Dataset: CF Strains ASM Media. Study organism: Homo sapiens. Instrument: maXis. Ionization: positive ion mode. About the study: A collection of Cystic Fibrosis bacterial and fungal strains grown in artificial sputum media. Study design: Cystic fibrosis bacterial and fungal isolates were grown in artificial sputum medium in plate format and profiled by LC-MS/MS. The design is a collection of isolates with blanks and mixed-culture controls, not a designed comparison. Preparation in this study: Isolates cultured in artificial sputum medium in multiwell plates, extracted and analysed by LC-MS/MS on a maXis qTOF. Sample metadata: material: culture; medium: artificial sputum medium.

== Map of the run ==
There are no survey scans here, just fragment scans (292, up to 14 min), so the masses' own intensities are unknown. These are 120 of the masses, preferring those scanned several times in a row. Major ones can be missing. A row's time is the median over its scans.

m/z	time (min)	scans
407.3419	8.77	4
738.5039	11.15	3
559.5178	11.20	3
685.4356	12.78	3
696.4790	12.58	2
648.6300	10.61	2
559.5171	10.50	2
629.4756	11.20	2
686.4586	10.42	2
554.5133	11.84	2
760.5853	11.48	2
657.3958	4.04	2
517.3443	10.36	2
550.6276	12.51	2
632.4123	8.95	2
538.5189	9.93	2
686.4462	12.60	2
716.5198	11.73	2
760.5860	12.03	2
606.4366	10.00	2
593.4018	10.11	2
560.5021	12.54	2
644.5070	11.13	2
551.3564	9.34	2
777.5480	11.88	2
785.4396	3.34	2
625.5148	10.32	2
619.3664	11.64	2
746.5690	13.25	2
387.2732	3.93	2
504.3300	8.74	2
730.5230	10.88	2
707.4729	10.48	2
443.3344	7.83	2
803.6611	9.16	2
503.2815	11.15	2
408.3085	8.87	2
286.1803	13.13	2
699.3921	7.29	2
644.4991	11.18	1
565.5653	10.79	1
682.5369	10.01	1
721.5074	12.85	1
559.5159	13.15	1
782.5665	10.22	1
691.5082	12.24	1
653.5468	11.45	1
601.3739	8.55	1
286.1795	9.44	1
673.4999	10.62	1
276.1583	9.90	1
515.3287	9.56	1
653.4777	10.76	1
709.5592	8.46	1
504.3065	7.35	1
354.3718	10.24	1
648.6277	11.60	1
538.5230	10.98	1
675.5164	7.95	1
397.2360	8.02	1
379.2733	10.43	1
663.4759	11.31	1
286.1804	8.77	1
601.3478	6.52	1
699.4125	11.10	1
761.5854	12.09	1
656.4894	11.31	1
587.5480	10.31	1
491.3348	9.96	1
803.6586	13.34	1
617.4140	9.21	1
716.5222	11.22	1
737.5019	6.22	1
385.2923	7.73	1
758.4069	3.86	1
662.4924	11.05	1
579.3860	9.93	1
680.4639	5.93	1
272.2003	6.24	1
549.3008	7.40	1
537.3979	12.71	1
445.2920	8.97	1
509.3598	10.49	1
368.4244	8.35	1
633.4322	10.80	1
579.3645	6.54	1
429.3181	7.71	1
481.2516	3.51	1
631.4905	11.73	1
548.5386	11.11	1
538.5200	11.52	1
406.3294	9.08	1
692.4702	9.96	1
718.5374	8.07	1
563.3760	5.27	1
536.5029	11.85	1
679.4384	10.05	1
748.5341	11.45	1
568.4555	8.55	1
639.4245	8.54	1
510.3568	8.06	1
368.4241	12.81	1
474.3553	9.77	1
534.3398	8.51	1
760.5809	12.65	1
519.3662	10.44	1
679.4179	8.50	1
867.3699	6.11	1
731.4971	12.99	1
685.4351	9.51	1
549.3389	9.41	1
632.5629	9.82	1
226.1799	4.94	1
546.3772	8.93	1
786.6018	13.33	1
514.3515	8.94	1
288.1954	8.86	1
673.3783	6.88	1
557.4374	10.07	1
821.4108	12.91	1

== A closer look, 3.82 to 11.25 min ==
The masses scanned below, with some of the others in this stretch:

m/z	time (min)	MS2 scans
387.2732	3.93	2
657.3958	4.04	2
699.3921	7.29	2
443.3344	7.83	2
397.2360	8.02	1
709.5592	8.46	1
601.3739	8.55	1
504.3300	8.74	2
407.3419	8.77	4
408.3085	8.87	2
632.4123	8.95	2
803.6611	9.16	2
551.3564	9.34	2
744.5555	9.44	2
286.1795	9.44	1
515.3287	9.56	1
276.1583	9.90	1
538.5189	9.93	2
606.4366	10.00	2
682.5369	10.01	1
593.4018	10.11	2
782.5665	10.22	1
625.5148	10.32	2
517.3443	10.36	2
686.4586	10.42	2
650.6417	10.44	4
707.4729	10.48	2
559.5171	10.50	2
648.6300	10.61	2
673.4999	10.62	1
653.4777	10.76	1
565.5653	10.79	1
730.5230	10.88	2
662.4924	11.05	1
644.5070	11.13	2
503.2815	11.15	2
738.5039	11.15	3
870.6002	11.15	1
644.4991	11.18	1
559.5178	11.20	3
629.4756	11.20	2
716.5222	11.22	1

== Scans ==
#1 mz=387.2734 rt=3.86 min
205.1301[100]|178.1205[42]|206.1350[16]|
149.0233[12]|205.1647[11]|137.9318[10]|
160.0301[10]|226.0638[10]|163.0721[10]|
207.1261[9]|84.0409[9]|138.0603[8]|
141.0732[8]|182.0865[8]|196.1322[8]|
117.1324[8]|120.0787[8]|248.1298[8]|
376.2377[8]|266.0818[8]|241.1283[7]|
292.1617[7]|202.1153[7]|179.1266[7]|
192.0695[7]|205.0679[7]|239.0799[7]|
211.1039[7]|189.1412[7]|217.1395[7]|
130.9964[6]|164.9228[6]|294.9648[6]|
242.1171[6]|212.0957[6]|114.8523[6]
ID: Ion formula probably C20H36N4NaO2+. A better scan would help confirm this.
Annotated peaks: 242.1171 C13H17NNaO2+; 205.1647 C8H21N4O2+; 205.1301 C10H18N2NaO+; 205.0679 C7H10N4NaO2+; 178.1205 C9H17NNaO+; 163.0721 C8H12NaO2+; 120.0787 C6H11NNa+

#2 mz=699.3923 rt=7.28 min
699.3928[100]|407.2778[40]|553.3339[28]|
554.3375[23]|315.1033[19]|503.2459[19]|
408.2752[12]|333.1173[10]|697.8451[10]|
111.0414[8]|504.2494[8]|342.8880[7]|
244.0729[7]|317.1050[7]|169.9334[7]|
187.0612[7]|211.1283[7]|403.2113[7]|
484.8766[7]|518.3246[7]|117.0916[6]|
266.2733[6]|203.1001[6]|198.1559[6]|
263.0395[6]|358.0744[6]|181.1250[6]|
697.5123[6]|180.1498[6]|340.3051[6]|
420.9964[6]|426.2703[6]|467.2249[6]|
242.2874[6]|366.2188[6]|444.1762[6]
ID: Likely formula C34H60O13 ([M+Na]+, ion C34H60NaO13+). Class: Fatty Acyls. A better scan would help confirm this.
Annotated peaks: 699.3928 C34H60NaO13+ precursor; 553.3339 C28H50NaO9+; 467.2249 C22H36NaO9+; 403.2113 C21H32NaO6+; 187.0612 C8H11O5+; 117.0916 C6H13O2+; 111.0414 C4H8NaO2+
Possible structures for C34H60O13 [M+Na]+ (probability): CCCCCCCC=CC(CC(=O)O)OC(=O)CC(CCCCCCC)OC1OC(C)C(O)C(O)C1OC1OC(C)C(O)C(O)C1O (in silico), p=11%; something else, p=89%

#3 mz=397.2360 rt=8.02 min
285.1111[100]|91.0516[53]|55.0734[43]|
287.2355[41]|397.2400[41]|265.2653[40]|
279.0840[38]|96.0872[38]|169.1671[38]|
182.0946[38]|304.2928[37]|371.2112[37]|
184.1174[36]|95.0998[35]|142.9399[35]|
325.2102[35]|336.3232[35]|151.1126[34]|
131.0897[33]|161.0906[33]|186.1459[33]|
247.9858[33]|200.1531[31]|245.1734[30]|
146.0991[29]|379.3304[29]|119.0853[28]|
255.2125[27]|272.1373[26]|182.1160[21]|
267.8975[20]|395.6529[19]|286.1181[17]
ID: Fragments with one fitting formula: 151.1126 C10H15O+, 119.0853 C9H11+.

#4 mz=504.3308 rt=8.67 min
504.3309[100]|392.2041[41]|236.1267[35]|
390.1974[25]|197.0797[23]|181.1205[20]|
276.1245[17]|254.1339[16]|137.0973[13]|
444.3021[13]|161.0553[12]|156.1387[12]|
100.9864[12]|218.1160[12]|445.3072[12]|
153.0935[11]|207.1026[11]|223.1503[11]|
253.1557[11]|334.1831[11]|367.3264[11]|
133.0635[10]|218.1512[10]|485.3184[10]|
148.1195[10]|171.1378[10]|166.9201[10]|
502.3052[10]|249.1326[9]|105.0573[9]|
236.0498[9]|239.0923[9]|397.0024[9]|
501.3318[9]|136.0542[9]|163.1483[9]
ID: Fragments with one fitting formula: 163.1483 C12H19+, 137.0973 C9H13O+.

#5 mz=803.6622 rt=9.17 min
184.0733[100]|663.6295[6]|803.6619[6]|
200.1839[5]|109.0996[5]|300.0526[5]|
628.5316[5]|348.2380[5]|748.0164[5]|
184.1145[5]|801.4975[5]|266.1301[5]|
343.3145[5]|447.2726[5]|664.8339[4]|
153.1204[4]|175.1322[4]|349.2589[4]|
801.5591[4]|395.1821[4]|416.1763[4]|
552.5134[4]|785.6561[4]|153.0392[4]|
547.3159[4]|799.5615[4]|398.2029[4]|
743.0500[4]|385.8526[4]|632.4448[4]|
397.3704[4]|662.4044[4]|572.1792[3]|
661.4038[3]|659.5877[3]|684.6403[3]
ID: Tentatively the lipid SM 40:1;O3 (C45H91N2O7P, [M+H]+).
Annotated peaks: 803.6619 C45H92N2O7P+ precursor; 184.0733 C5H15NO4P+; 175.1322 C9H19O3+

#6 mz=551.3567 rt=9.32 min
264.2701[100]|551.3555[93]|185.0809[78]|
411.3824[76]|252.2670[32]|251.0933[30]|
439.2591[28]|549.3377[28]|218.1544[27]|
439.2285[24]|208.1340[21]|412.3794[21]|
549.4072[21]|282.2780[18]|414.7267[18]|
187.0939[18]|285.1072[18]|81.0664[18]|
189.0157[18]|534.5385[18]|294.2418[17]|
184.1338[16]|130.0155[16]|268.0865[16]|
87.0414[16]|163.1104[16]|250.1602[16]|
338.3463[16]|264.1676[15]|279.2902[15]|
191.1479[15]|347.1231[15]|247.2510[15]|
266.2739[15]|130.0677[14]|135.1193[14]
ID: Ion formula probably C29H52NaO8+. A better scan would help confirm this.

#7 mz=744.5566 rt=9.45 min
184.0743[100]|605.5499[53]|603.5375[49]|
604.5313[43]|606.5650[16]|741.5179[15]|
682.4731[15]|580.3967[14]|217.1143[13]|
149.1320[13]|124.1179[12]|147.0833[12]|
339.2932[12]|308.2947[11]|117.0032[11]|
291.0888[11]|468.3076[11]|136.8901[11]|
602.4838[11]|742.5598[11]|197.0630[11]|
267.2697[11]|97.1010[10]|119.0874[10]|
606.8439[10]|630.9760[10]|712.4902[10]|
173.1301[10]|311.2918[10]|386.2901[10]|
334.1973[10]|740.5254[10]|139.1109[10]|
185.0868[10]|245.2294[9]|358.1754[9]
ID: Ion formula probably C41H79NO8P+. Class: Glycerophospholipids.
Annotated peaks: 605.5499 C39H73O4+; 604.5313 C38H70NO4+; 603.5375 C39H71O4+; 580.3967 C29H59NO8P+; 468.3076 C22H47NO7P+; 386.2901 C21H40NO5+; 308.2947 C20H38NO+; 267.2697 C18H35O+; 149.1320 C11H17+; 139.1109 C9H15O+; 97.1010 C7H13+

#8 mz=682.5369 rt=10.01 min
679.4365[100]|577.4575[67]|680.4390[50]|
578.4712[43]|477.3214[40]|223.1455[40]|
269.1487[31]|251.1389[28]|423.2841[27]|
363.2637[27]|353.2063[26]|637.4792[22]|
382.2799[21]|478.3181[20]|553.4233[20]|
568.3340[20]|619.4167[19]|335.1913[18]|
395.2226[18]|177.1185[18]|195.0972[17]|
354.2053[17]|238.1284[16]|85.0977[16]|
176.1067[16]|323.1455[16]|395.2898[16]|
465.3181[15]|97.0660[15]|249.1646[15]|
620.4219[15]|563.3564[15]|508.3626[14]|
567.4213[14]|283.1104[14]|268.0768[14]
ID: Mass differences fit C2H7N to 637.4792. Fragments with one fitting formula: 97.0660 C6H9O+.

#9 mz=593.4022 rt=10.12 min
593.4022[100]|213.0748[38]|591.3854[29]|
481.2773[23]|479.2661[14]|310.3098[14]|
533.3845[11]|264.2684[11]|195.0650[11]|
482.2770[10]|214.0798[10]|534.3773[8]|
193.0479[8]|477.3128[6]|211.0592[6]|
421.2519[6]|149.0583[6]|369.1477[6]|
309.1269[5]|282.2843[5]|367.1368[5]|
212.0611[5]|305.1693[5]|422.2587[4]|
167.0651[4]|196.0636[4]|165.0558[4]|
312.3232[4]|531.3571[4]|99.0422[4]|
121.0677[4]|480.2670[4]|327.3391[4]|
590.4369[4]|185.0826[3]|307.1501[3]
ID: Ion formula probably C32H58NaO8+.

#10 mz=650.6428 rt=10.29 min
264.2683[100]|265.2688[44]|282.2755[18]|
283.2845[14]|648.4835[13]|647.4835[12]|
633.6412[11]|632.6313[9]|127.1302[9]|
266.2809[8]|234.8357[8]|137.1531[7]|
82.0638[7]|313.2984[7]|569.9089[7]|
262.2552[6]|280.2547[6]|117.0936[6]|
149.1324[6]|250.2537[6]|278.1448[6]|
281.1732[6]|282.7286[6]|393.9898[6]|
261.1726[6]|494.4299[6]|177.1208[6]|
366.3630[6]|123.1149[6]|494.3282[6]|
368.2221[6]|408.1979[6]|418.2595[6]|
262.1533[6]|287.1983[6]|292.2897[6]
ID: Likely formula C42H83NO3 ([M+H]+, ion C42H84NO3+). Class: Sphingolipids.
Annotated peaks: 632.6313 C42H82NO2+ (loss of H2O); 264.2683 C18H34N+; 262.2552 C18H32N+; 250.2537 C17H32N+; 149.1324 C11H17+

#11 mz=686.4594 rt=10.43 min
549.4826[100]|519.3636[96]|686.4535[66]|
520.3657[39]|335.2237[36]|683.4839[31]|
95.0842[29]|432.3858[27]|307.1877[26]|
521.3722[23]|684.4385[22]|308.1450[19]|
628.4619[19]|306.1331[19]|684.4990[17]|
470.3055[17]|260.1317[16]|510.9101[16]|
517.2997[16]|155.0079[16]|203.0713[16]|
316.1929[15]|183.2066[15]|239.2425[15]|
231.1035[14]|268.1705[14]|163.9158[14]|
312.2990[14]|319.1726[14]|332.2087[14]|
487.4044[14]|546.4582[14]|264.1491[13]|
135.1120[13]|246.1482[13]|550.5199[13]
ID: Fragments with one fitting formula: 135.1120 C5H15N2O2+.

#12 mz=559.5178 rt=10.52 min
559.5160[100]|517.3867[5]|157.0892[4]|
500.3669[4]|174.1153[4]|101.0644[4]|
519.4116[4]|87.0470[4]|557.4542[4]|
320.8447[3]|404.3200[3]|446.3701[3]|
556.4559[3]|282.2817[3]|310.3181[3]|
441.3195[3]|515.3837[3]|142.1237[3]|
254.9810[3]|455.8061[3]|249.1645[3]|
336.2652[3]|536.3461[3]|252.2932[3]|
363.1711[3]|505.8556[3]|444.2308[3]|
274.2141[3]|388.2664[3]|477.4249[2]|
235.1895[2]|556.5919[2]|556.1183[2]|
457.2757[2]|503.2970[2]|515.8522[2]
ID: The ion is C34H68N2NaO2+. Another ion of the same compound would help confirm this.

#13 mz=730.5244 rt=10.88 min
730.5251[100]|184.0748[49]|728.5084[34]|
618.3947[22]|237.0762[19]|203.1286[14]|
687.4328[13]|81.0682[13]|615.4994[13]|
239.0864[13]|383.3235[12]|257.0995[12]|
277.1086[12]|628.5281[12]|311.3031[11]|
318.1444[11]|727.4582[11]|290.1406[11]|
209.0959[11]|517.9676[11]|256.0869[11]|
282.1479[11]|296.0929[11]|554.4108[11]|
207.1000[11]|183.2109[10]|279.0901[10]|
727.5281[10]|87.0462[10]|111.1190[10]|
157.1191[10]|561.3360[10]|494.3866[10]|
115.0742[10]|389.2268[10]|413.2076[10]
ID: Formula candidates: C41H73NNaO8+, score 0.09.

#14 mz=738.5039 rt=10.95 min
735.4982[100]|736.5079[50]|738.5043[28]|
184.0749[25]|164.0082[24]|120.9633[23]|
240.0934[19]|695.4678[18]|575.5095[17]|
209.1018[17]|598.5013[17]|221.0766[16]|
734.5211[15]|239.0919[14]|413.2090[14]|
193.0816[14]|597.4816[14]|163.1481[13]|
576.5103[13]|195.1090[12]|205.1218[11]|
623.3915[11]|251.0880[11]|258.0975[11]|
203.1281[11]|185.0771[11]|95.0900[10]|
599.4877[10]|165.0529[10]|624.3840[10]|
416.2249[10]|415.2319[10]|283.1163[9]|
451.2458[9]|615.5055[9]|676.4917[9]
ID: Ion formula probably C39H74NNaO8P+.

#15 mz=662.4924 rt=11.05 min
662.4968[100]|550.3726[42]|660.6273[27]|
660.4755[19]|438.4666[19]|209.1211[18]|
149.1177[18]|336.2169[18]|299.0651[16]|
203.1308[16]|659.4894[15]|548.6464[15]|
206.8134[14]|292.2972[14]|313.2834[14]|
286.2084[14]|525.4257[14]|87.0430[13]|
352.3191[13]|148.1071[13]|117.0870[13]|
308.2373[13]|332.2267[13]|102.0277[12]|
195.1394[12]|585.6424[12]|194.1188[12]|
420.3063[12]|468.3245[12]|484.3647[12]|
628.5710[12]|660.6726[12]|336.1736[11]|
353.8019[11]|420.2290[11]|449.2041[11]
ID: Ion formula probably C37H69NNaO7+. Another ion of the same compound would help confirm this.

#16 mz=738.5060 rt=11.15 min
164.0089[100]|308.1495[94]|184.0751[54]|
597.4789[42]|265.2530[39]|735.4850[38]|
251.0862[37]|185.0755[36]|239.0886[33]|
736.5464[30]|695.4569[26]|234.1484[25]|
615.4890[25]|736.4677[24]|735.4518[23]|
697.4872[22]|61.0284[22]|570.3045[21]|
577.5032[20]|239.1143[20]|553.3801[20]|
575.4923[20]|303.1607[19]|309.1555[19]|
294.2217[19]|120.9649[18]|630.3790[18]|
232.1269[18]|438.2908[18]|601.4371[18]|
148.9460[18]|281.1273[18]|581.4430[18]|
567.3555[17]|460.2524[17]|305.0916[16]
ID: Ion formula probably C39H74NNaO8P+. A better scan would help confirm this.
Annotated peaks: 695.4569 C37H69NaO8P+ (loss of C2H5N); 615.4890 C37H69NaO3P+; 303.1607 C18H23O4+; 281.1273 C13H23NaO3P+; 265.2530 C18H33O+; 239.0886 C10H16NaO5+; 184.0751 C12H10NO+; 164.0089 C2H8NNaO4P+; 61.0284 C2H5O2+

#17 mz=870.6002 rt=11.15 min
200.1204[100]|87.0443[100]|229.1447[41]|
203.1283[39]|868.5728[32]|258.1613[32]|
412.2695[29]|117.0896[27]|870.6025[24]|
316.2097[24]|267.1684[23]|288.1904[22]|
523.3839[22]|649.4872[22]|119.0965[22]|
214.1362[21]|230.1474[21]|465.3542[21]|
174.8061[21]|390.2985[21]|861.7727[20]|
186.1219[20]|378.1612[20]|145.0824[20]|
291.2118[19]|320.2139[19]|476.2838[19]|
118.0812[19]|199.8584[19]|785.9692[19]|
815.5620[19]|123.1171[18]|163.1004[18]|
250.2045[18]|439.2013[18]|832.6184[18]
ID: Fragments with one fitting formula: 123.1171 C9H15+, 87.0443 C4H7O2+.

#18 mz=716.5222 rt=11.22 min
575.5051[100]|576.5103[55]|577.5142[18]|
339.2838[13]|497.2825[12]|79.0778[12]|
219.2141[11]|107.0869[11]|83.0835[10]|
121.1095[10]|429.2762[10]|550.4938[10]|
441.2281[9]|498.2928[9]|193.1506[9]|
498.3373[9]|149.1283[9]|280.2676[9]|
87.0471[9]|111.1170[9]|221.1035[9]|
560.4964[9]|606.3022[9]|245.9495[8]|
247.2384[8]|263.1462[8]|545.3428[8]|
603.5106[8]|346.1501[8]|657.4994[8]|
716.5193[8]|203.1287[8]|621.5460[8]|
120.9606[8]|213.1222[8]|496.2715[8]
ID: phosphatidylethanolamine; PE 34:2; C39H74NO8P; [M+H]+. Only the total of carbons and double bonds is known.
Annotated peaks: 716.5193 C39H75NO8P+ precursor; 621.5460 C39H73O5+ (loss of H2NO3P); 603.5106 C35H72O5P+; 576.5103 C33H71NO4P+; 575.5051 C37H67O4+; 498.3373 C27H49NO5P+; 429.2762 C23H42O5P+; 203.1287 C10H19O4+; 111.1170 C8H15+; 107.0869 C8H11+

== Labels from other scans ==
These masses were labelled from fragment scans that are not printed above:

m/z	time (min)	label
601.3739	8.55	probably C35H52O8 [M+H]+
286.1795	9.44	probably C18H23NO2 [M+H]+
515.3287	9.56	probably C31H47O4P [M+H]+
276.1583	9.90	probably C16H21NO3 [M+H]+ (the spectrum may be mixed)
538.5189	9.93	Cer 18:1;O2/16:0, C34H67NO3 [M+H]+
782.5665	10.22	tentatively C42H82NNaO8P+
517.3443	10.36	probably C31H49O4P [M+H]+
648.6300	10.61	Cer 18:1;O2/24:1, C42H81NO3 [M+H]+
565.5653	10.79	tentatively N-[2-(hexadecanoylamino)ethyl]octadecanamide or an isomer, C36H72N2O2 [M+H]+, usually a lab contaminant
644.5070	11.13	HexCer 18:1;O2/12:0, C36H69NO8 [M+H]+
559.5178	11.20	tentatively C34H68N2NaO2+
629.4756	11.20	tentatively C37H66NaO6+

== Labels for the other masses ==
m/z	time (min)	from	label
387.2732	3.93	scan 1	tentatively C20H36N4NaO2+
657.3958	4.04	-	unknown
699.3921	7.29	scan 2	probably C34H60O13 [M+Na]+
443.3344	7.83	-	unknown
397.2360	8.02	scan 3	unknown
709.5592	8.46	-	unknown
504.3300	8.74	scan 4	unknown
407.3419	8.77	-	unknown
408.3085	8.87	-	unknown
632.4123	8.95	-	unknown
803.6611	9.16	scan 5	tentatively SM 40:1;O3, C45H91N2O7P [M+H]+
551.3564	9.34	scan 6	tentatively C29H52NaO8+
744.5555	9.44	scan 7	tentatively C41H79NO8P+
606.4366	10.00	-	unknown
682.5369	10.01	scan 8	unknown
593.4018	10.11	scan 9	tentatively C32H58NaO8+
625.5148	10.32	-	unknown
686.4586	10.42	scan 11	unknown
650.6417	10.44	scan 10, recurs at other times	probably C42H83NO3 [M+H]+ (perhaps background, or a peak's tail)
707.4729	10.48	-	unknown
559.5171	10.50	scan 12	probably C34H68N2NaO2+
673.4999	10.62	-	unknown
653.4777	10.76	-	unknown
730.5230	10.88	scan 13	unknown
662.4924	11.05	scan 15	tentatively C37H69NNaO7+
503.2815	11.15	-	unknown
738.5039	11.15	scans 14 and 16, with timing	probably [M+Na]+ of the molecule that gives 716.5222 (PE 34:2)
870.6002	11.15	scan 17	unknown
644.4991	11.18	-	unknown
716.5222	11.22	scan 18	PE 34:2, C39H74NO8P [M+H]+

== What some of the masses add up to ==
- At 11.22 min, 2 masses probably come from one molecule, PE 34:2 (C39H74NO8P): 716.5222 [M+H]+ and 738.5039 [M+Na]+.